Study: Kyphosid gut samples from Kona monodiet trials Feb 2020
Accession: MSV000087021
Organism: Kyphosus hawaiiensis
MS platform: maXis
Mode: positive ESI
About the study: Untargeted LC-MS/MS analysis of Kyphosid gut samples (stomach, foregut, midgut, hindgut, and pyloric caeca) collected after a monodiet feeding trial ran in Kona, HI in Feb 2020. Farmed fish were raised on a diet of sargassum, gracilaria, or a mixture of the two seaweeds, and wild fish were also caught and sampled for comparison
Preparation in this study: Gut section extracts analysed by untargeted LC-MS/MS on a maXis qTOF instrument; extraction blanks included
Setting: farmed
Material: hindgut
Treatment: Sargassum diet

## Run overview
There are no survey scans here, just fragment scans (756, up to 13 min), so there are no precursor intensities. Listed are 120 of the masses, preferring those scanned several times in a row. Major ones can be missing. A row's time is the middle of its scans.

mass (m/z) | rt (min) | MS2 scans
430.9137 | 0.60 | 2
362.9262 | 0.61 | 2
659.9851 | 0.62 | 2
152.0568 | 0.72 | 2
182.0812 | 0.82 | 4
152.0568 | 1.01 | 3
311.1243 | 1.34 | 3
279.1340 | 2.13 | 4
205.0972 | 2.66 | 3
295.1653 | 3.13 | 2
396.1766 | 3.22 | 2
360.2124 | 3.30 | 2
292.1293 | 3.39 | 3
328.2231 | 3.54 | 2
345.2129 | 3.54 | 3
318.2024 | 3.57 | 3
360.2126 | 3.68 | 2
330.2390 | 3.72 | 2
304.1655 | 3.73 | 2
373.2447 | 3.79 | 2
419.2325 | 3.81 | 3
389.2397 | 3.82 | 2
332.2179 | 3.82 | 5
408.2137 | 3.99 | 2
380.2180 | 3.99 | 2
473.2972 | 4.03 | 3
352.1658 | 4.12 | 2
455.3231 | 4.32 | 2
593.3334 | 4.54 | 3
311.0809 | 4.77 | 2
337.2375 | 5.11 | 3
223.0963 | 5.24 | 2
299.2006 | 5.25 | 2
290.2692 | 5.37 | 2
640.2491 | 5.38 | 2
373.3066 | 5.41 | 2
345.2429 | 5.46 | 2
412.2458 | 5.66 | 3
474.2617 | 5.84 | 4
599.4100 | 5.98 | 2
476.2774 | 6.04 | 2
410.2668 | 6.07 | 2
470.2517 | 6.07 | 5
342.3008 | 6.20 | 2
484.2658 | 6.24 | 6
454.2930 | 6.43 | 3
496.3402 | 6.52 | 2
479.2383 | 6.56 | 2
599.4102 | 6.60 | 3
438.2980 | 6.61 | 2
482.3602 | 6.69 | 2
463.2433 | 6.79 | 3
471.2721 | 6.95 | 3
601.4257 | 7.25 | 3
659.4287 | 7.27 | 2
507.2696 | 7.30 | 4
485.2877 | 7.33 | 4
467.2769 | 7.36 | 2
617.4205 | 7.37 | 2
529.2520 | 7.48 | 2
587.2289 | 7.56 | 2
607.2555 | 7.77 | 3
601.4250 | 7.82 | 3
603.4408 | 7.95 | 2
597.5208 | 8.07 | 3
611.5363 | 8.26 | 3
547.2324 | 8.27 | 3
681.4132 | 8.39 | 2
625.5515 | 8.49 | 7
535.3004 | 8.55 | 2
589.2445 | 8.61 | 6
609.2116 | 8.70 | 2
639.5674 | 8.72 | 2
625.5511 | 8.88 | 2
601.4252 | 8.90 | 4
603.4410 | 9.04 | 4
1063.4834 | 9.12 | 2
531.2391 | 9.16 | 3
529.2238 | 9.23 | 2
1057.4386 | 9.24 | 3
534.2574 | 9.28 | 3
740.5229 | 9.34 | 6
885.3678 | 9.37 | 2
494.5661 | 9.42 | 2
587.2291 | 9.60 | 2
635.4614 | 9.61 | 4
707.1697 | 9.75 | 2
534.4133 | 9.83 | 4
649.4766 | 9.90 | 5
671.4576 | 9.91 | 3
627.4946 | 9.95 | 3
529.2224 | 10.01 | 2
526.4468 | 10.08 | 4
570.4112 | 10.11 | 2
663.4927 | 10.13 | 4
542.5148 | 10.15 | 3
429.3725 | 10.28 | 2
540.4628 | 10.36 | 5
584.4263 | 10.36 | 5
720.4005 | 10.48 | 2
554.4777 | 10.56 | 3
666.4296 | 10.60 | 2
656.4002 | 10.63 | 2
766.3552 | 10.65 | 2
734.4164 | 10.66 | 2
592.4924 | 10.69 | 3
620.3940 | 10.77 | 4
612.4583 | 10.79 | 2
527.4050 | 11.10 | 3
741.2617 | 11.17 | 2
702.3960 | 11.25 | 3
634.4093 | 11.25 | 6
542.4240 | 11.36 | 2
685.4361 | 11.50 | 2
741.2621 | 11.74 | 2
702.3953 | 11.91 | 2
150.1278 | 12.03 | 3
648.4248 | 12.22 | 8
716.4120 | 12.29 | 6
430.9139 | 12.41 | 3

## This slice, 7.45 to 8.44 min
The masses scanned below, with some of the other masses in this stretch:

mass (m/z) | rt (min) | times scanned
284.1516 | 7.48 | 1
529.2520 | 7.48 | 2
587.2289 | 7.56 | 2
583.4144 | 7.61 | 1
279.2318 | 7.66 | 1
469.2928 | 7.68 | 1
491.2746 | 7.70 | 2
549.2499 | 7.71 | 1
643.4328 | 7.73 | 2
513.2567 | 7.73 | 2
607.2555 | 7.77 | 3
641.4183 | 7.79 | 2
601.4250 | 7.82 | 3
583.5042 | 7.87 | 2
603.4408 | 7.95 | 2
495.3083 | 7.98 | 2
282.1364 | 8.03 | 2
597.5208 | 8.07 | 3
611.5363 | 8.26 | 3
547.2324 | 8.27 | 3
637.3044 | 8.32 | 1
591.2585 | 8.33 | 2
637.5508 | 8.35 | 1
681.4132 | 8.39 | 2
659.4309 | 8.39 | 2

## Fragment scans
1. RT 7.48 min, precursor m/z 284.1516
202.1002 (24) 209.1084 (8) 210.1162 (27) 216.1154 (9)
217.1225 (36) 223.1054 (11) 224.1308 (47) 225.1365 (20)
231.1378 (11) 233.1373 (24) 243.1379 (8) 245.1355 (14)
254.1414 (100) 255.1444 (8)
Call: Mass differences fit CH2O to 254.1414, C2H4O2 to 224.1308.

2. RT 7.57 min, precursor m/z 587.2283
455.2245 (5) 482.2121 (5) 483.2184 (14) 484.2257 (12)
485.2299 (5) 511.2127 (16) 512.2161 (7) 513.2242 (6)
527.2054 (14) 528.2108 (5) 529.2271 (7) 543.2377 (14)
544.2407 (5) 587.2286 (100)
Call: No confident match or formula.

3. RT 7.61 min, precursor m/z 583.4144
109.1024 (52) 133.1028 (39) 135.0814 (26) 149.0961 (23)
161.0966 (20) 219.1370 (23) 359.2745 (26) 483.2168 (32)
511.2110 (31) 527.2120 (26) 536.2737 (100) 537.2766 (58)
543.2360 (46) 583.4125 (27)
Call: Low-mass fragments fit 149.0961 C10H13O+.

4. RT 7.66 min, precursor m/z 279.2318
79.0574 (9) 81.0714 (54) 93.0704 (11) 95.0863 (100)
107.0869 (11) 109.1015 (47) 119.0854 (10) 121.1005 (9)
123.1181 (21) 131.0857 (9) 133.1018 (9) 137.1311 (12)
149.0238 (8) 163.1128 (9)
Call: Low-mass fragments fit 133.1018 C10H13+, 119.0854 C9H11+, 109.1015 C8H13+, 95.0863 C7H11+, 93.0704 C7H9+.

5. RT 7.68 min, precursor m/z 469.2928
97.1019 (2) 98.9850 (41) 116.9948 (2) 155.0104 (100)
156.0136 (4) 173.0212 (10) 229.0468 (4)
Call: Tentatively the lipid LPG O-16:1 (C22H45O8P, [M+H]+). Confidence 0.69.
Peaks:
- 229.0468 C6H14O7P+
- 173.0212 C3H10O6P+
- 155.0104 C3H8O5P+
- 98.9850 H4O4P+

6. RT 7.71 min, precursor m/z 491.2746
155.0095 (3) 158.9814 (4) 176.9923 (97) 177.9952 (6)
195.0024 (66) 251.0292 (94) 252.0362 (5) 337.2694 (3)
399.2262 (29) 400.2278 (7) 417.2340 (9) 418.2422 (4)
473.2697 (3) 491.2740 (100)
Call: Appears at about the same time as scan 5, and the two masses fit one molecule, C22H45O8P, as [M+H]+ there and [M+Na]+ here. Tentatively the lipid LPG O-16:1 (C22H45O8P, [M+Na]+). Confidence 0.70.
Peaks:
- 491.2740 precursor
- 251.0292 C6H13NaO7P+
- 176.9923 C3H7NaO5P+

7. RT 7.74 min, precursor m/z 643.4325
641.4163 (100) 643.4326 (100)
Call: Ranked ion formulas (unconfirmed): C37H59N2O7+, score 0.79. The first would be C37H58N2O7 as [M+H]+.

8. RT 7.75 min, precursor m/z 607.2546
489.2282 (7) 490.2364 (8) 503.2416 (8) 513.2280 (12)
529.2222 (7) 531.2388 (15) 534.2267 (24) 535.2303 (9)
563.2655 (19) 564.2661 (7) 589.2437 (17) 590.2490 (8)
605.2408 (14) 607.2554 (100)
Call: The ion is C35H35N4O6+. This scan alone may not settle the call.

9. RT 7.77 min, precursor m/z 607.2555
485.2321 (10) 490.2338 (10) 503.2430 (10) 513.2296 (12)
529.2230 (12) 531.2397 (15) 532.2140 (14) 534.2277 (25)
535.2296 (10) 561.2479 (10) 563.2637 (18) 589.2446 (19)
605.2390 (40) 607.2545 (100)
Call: Ion C35H35N4O6+, likely [M+H]+ of C35H34N4O6; structure open.

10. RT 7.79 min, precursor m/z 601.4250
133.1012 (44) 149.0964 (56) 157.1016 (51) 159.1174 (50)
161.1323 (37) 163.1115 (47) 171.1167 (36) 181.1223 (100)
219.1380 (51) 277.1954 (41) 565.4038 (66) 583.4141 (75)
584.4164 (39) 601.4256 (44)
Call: The ion is C40H57O4+. Confidence 1.00.
Peaks:
- 601.4256 precursor
- 583.4141 C40H55O3+ loss of H2O
- 565.4038 C40H53O2+ loss of 2 H2O
- 277.1954 C21H25+
- 219.1380 C14H19O2+
- 181.1223 C11H17O2+
- 171.1167 C13H15+
- 163.1115 C11H15O+
- 161.1323 C12H17+
- 159.1174 C12H15+
- 157.1016 C12H13+
- 149.0964 C10H13O+
- 133.1012 C10H13+

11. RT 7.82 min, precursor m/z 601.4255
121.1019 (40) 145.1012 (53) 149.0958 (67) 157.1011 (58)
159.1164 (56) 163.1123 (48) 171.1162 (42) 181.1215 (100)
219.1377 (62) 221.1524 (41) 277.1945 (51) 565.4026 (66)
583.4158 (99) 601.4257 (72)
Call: The ion is C40H57O4+. Confidence 1.00. Likely class: Prenol lipids.
Peaks:
- 601.4257 precursor
- 583.4158 C40H55O3+ loss of H2O
- 219.1377 C14H19O2+
- 163.1123 C11H15O+
- 159.1164 C12H15+
- 157.1011 C12H13+
- 149.0958 C10H13O+
- 145.1012 C11H13+
- 121.1019 C9H13+

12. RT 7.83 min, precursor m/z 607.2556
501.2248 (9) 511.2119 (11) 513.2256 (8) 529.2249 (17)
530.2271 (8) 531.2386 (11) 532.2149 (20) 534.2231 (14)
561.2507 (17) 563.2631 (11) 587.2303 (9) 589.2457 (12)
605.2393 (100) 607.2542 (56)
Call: Ion C35H35N4O6+, likely [M+H]+ of C35H34N4O6; structure open.

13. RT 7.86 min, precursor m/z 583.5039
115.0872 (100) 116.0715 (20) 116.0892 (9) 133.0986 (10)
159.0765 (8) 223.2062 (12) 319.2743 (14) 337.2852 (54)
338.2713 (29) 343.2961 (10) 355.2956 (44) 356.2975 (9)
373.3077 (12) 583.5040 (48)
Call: Ion C34H67N2O5+, likely [M+H]+ of C34H66N2O5; structure open. Confidence 0.95. Likely class: Carboxylic acids and derivatives.
Peaks:
- 583.5040 precursor
- 373.3077 C20H41N2O4+
- 355.2956 C20H39N2O3+
- 343.2961 C19H39N2O3+
- 337.2852 C20H37N2O2+
- 319.2743 C20H35N2O+
- 223.2062 C15H27O+
- 159.0765 C6H11N2O3+
- 116.0715 C5H10NO2+
- 115.0872 C5H11N2O+
Possible structures for C34H66N2O5 [M+H]+ (probability):
- CCCCCCCCCCCCCC(=O)OC(CCCCCCCCCCCC)CC(=O)NC(CCCN)C(=O)O (in silico) (0.08)
- 5-amino-2-(8-tridecanoyloxyhexadecanoylamino)pentanoic acid, CCCCCCCCCCCCC(=O)OC(CCCCCCCC)CCCCCCC(=O)NC(CCCN)C(=O)O (0.04)
- 5-amino-2-(9-dodecanoyloxyheptadecanoylamino)pentanoic acid, CCCCCCCCCCCC(=O)OC(CCCCCCCC)CCCCCCCC(=O)NC(CCCN)C(=O)O (0.04)
- none of these (0.84)

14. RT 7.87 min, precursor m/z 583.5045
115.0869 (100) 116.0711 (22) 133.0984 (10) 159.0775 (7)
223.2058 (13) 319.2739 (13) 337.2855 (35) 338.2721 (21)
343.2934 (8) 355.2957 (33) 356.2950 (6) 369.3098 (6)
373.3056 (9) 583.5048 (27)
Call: Ion C34H67N2O5+, likely [M+H]+ of C34H66N2O5; structure open. Confidence 0.96.
Peaks:
- 583.5048 precursor
- 355.2957 C20H39N2O3+
- 337.2855 C20H37N2O2+
- 223.2058 C15H27O+
- 159.0775 C6H11N2O3+
- 133.0984 C5H13N2O2+
- 116.0711 C5H10NO2+
- 115.0869 C5H11N2O+
Possible structures for C34H66N2O5 [M+H]+ (probability):
- CCCCCCCCCCCCCC(=O)OC(CCCCCCCCCCCC)CC(=O)NC(CCCN)C(=O)O (in silico) (0.08)
- 5-amino-2-(8-tridecanoyloxyhexadecanoylamino)pentanoic acid, CCCCCCCCCCCCC(=O)OC(CCCCCCCC)CCCCCCC(=O)NC(CCCN)C(=O)O (0.04)
- 5-amino-2-(9-dodecanoyloxyheptadecanoylamino)pentanoic acid, CCCCCCCCCCCC(=O)OC(CCCCCCCC)CCCCCCCC(=O)NC(CCCN)C(=O)O (0.04)
- none of these (0.84)

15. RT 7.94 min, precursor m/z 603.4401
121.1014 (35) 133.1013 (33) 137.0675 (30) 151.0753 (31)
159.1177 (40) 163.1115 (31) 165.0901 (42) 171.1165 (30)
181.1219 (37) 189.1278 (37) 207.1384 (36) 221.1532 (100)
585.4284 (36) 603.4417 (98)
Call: Tentative composition C40H59O4+. Confidence 0.80.
Peaks:
- 603.4417 precursor
- 221.1532 C14H21O2+
- 207.1384 C13H19O2+
- 189.1278 C13H17O+
- 181.1219 C11H17O2+
- 171.1165 C13H15+
- 163.1115 C11H15O+
- 159.1177 C12H15+
- 151.0753 C9H11O2+
- 133.1013 C10H13+
- 121.1014 C9H13+

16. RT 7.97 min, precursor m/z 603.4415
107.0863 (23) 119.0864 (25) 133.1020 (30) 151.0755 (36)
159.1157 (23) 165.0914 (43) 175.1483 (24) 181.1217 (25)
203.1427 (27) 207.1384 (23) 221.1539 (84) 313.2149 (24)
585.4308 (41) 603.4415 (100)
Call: Tentative composition C40H59O4+. Confidence 0.89. Likely class: Prenol lipids.
Peaks:
- 603.4415 precursor
- 585.4308 C40H57O3+ loss of H2O
- 221.1539 C14H21O2+
- 207.1384 C13H19O2+
- 203.1427 C14H19O+
- 175.1483 C13H19+
- 165.0914 C10H13O2+
- 151.0755 C9H11O2+
- 133.1020 C10H13+
- 119.0864 C9H11+
- 107.0863 C8H11+

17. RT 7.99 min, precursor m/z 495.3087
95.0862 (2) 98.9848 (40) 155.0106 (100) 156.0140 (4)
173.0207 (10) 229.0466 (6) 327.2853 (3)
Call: Ion C24H48O8P+, likely [M+H]+ of C24H47O8P; structure open. Confidence 0.98.
Peaks:
- 173.0207 C3H10O6P+
- 155.0106 C3H8O5P+
- 98.9848 H4O4P+

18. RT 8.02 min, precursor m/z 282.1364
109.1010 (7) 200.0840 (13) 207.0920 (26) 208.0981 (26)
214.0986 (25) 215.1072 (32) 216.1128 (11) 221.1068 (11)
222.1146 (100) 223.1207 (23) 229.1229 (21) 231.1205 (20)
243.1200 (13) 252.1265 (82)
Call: Mass differences fit CH2O to 252.1265, C2H4O2 to 222.1146. Low-mass fragments fit 109.1010 C8H13+.

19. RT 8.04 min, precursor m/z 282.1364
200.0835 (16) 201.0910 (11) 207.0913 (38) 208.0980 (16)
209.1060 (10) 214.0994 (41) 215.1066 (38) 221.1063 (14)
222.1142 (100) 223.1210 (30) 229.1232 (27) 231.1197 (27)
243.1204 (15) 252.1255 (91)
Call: Mass differences fit CH2O to 252.1255.

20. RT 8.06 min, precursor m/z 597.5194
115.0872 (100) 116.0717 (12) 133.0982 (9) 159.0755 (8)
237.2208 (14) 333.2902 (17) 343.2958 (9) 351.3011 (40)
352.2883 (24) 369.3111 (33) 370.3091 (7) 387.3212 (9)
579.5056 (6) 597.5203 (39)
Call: Ion C35H69N2O5+, likely [M+H]+ of C35H68N2O5; structure open. Confidence 0.97.
Peaks:
- 369.3111 C21H41N2O3+
- 351.3011 C21H39N2O2+
- 343.2958 C19H39N2O3+
- 133.0982 C5H13N2O2+
- 116.0717 C5H10NO2+
- 115.0872 C5H11N2O+
Possible structures for C35H68N2O5 [M+H]+ (probability):
- CCCCCCCCCCCCCC(=O)OC(CCCCCCCCCCCCC)CC(=O)NC(CCCN)C(=O)O (in silico) (0.16)
- none of these (0.84)

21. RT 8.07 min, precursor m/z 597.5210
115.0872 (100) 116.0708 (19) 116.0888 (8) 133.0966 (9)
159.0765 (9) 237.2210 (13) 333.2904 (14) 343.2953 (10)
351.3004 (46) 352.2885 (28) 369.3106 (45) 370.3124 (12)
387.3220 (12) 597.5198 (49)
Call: Ion C35H69N2O5+, likely [M+H]+ of C35H68N2O5; structure open. Confidence 0.98. Likely class: Carboxylic acids and derivatives.
Peaks:
- 597.5198 precursor
- 387.3220 C21H43N2O4+
- 351.3004 C21H39N2O2+
- 343.2953 C19H39N2O3+
- 237.2210 C16H29O+
- 159.0765 C6H11N2O3+
- 133.0966 C5H13N2O2+
- 116.0708 C5H10NO2+
- 115.0872 C5H11N2O+
Possible structures for C35H68N2O5 [M+H]+ (probability):
- CCCCCCCCCCCCCC(=O)OC(CCCCCCCCCCCCC)CC(=O)NC(CCCN)C(=O)O (in silico) (0.16)
- none of these (0.84)

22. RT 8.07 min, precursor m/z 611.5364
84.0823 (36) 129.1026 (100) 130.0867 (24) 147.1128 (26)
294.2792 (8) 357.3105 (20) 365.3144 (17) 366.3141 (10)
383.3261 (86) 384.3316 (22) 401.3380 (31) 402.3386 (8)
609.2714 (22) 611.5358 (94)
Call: Ion C36H71N2O5+, likely [M+H]+ of C36H70N2O5; structure open.

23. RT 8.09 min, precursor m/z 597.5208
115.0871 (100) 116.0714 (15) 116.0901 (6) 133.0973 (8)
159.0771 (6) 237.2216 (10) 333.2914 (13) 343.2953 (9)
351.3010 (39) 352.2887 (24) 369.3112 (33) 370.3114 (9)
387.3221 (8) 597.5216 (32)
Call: Ion C35H69N2O5+, likely [M+H]+ of C35H68N2O5; structure open. Confidence 0.99.
Peaks:
- 597.5216 precursor
- 387.3221 C21H43N2O4+
- 369.3112 C21H41N2O3+
- 351.3010 C21H39N2O2+
- 343.2953 C19H39N2O3+
- 237.2216 C16H29O+
- 159.0771 C6H11N2O3+
- 133.0973 C5H13N2O2+
- 116.0714 C5H10NO2+
- 115.0871 C5H11N2O+
Possible structures for C35H68N2O5 [M+H]+ (probability):
- CCCCCCCCCCCCCC(=O)OC(CCCCCCCCCCCCC)CC(=O)NC(CCCN)C(=O)O (in silico) (0.16)
- none of these (0.84)

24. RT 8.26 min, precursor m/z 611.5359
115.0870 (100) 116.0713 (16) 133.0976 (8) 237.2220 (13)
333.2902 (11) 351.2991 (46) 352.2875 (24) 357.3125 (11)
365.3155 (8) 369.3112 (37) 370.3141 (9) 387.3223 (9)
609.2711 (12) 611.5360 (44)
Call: Ion C36H71N2O5+, likely [M+H]+ of C36H70N2O5; structure open. Confidence 0.97.
Peaks:
- 611.5360 precursor
- 387.3223 C21H43N2O4+
- 369.3112 C21H41N2O3+
- 357.3125 C20H41N2O3+
- 333.2902 C21H37N2O+
- 237.2220 C16H29O+
- 133.0976 C5H13N2O2+
- 116.0713 C5H10NO2+
- 115.0870 C5H11N2O+
Possible structures for C36H70N2O5 [M+H]+ (probability):
- CCCCCCCCCCCCCC(CC(=O)NC(CCCN)C(=O)O)OC(=O)CCCCCCCCCCCC(C)C (in silico) (0.08)
- CCCCCCCCCCCCCCC(=O)OC(CCCCCCCCCCCCC)CC(=O)NC(CCCN)C(=O)O (in silico) (0.03)
- CC(C)CCCCCCCCCCCC(=O)OC(CCCCCCCCCCC(C)C)CC(=O)NC(CCCN)C(=O)O (in silico) (0.03)
- none of these (0.86)

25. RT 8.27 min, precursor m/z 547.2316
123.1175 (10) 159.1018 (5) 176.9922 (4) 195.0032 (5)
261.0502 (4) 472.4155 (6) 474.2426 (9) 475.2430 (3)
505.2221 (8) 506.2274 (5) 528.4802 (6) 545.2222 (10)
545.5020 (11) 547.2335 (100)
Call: Mass differences fit C2H2O to 505.2221. Low-mass fragments fit 159.1018 C8H15O3+, 123.1175 C9H15+.

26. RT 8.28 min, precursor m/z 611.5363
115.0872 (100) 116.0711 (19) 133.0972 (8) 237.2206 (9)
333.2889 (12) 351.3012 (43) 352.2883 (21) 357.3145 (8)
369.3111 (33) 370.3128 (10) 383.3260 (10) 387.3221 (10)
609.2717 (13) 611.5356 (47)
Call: Ion C36H71N2O5+, likely [M+H]+ of C36H70N2O5; structure open. Confidence 0.96.
Peaks:
- 611.5356 precursor
- 387.3221 C21H43N2O4+
- 369.3111 C21H41N2O3+
- 351.3012 C21H39N2O2+
- 133.0972 C5H13N2O2+
- 116.0711 C5H10NO2+
- 115.0872 C5H11N2O+
Possible structures for C36H70N2O5 [M+H]+ (probability):
- CCCCCCCCCCCCCC(CC(=O)NC(CCCN)C(=O)O)OC(=O)CCCCCCCCCCCC(C)C (in silico) (0.08)
- CCCCCCCCCCCCCCC(=O)OC(CCCCCCCCCCCCC)CC(=O)NC(CCCN)C(=O)O (in silico) (0.03)
- CC(C)CCCCCCCCCCCC(=O)OC(CCCCCCCCCCC(C)C)CC(=O)NC(CCCN)C(=O)O (in silico) (0.03)
- none of these (0.86)

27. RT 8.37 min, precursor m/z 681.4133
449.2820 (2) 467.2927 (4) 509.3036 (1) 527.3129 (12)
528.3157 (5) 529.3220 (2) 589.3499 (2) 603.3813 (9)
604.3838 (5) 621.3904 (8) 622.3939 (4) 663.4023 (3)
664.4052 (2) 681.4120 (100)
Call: Likely Fucoxanthin, CC(=O)OC1CC(C)(C)C(=C=CC(C)=CC=CC(C)=CC=CC=C(C)C=CC=C(C)C(=O)CC23OC2(C)CC(O)CC3(C)C)C(C)(O)C1 (C42H58O6, [M+Na]+). Confidence 0.81.
Peaks:
- 681.4120 precursor
- 663.4023 C42H56NaO5+ loss of H2O
- 603.3813 C40H52NaO3+ loss of C2H6O3
- 589.3499 C35H50NaO6+ loss of C7H8
- 527.3129 C33H44NaO4+
- 509.3036 C33H42NaO3+
- 467.2927 C31H40NaO2+
- 449.2820 C31H38NaO+
Possible structures for C42H58O6 [M+Na]+ (probability):
- Fucoxanthin, CC(=O)OC1CC(C)(C)C(=C=CC(C)=CC=CC(C)=CC=CC=C(C)C=CC=C(C)C(=O)CC23OC2(C)CC(O)CC3(C)C)C(C)(O)C1 (0.81)
- CC(=O)OC1CC(C)(C)C2(C=CC(C)=CC=CC(C)=CC=CC=C(C)C=CC=C(C)C(=O)CC34OC3(C)CC(O)CC4(C)C)OC2(C)C1 (0.03)
- none of these (0.16)

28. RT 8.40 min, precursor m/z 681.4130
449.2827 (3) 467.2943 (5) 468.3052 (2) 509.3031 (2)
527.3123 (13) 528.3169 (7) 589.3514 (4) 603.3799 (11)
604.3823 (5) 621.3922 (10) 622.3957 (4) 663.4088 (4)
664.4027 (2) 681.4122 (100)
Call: The ion is C42H58NaO6+.

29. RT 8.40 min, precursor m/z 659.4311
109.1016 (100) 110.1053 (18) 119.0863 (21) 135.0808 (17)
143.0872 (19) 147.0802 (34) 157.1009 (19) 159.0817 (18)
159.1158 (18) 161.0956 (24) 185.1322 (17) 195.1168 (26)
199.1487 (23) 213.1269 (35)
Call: Comes out with scan 27, and the two masses fit one molecule, C42H58O6, as [M+Na]+ there and [M+H]+ here. Putatively Fucoxanthin (C42H58O6, [M+H]+): CC(=O)OC1CC(C)(C)C(=C=CC(C)=CC=CC(C)=CC=CC=C(C)C=CC=C(C)C(=O)CC23OC2(C)CC(O)CC3(C)C)C(C)(O)C1.
Peaks:
- 199.1487 C15H19+
- 195.1168 C15H15+
- 185.1322 C14H17+
- 161.0956 C11H13O+
- 159.0817 C11H11O+
- 157.1009 C12H13+
- 147.0802 C10H11O+
- 135.0808 C9H11O+
- 119.0863 C9H11+
- 109.1016 C8H13+

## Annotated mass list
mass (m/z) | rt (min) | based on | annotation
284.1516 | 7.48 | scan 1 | unlabelled
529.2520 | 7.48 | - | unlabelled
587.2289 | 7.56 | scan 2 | unlabelled
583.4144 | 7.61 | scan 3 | unlabelled
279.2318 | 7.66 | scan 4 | unlabelled
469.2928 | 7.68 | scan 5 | tentatively LPG O-16:1, C22H45O8P [M+H]+
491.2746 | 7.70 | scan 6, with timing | probably [M+Na]+ of the molecule that gives 469.2928 (tentatively LPG O-16:1)
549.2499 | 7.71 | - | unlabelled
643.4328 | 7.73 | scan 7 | unlabelled
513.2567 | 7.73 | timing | probably [M+2Na-H]+ of the molecule that gives 469.2928 (tentatively LPG O-16:1)
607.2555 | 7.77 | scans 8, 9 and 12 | probably C35H34N4O6 [M+H]+
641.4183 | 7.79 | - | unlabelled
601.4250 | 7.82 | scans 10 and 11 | C40H57O4+
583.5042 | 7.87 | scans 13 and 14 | probably C34H66N2O5 [M+H]+
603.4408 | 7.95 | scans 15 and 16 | tentatively C40H59O4+
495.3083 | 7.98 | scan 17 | probably C24H47O8P [M+H]+
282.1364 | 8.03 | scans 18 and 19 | unlabelled
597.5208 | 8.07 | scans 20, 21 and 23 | probably C35H68N2O5 [M+H]+
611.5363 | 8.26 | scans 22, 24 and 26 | probably C36H70N2O5 [M+H]+
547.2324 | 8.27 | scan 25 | unlabelled
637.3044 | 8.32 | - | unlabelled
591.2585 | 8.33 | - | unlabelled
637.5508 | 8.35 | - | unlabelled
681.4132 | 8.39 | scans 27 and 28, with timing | probably [M+Na]+ of the molecule that gives 659.4309 (putatively Fucoxanthin)
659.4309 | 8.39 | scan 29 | putatively Fucoxanthin, C42H58O6 [M+H]+

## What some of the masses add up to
- At 7.68 min, 3 masses probably come from one molecule, tentatively LPG O-16:1 (C22H45O8P): 469.2928 [M+H]+, 491.2746 [M+Na]+ and 513.2567 [M+2Na-H]+.
- At 8.39 min, 2 masses probably come from one molecule, putatively Fucoxanthin (C42H58O6): 659.4309 [M+H]+ and 681.4132 [M+Na]+.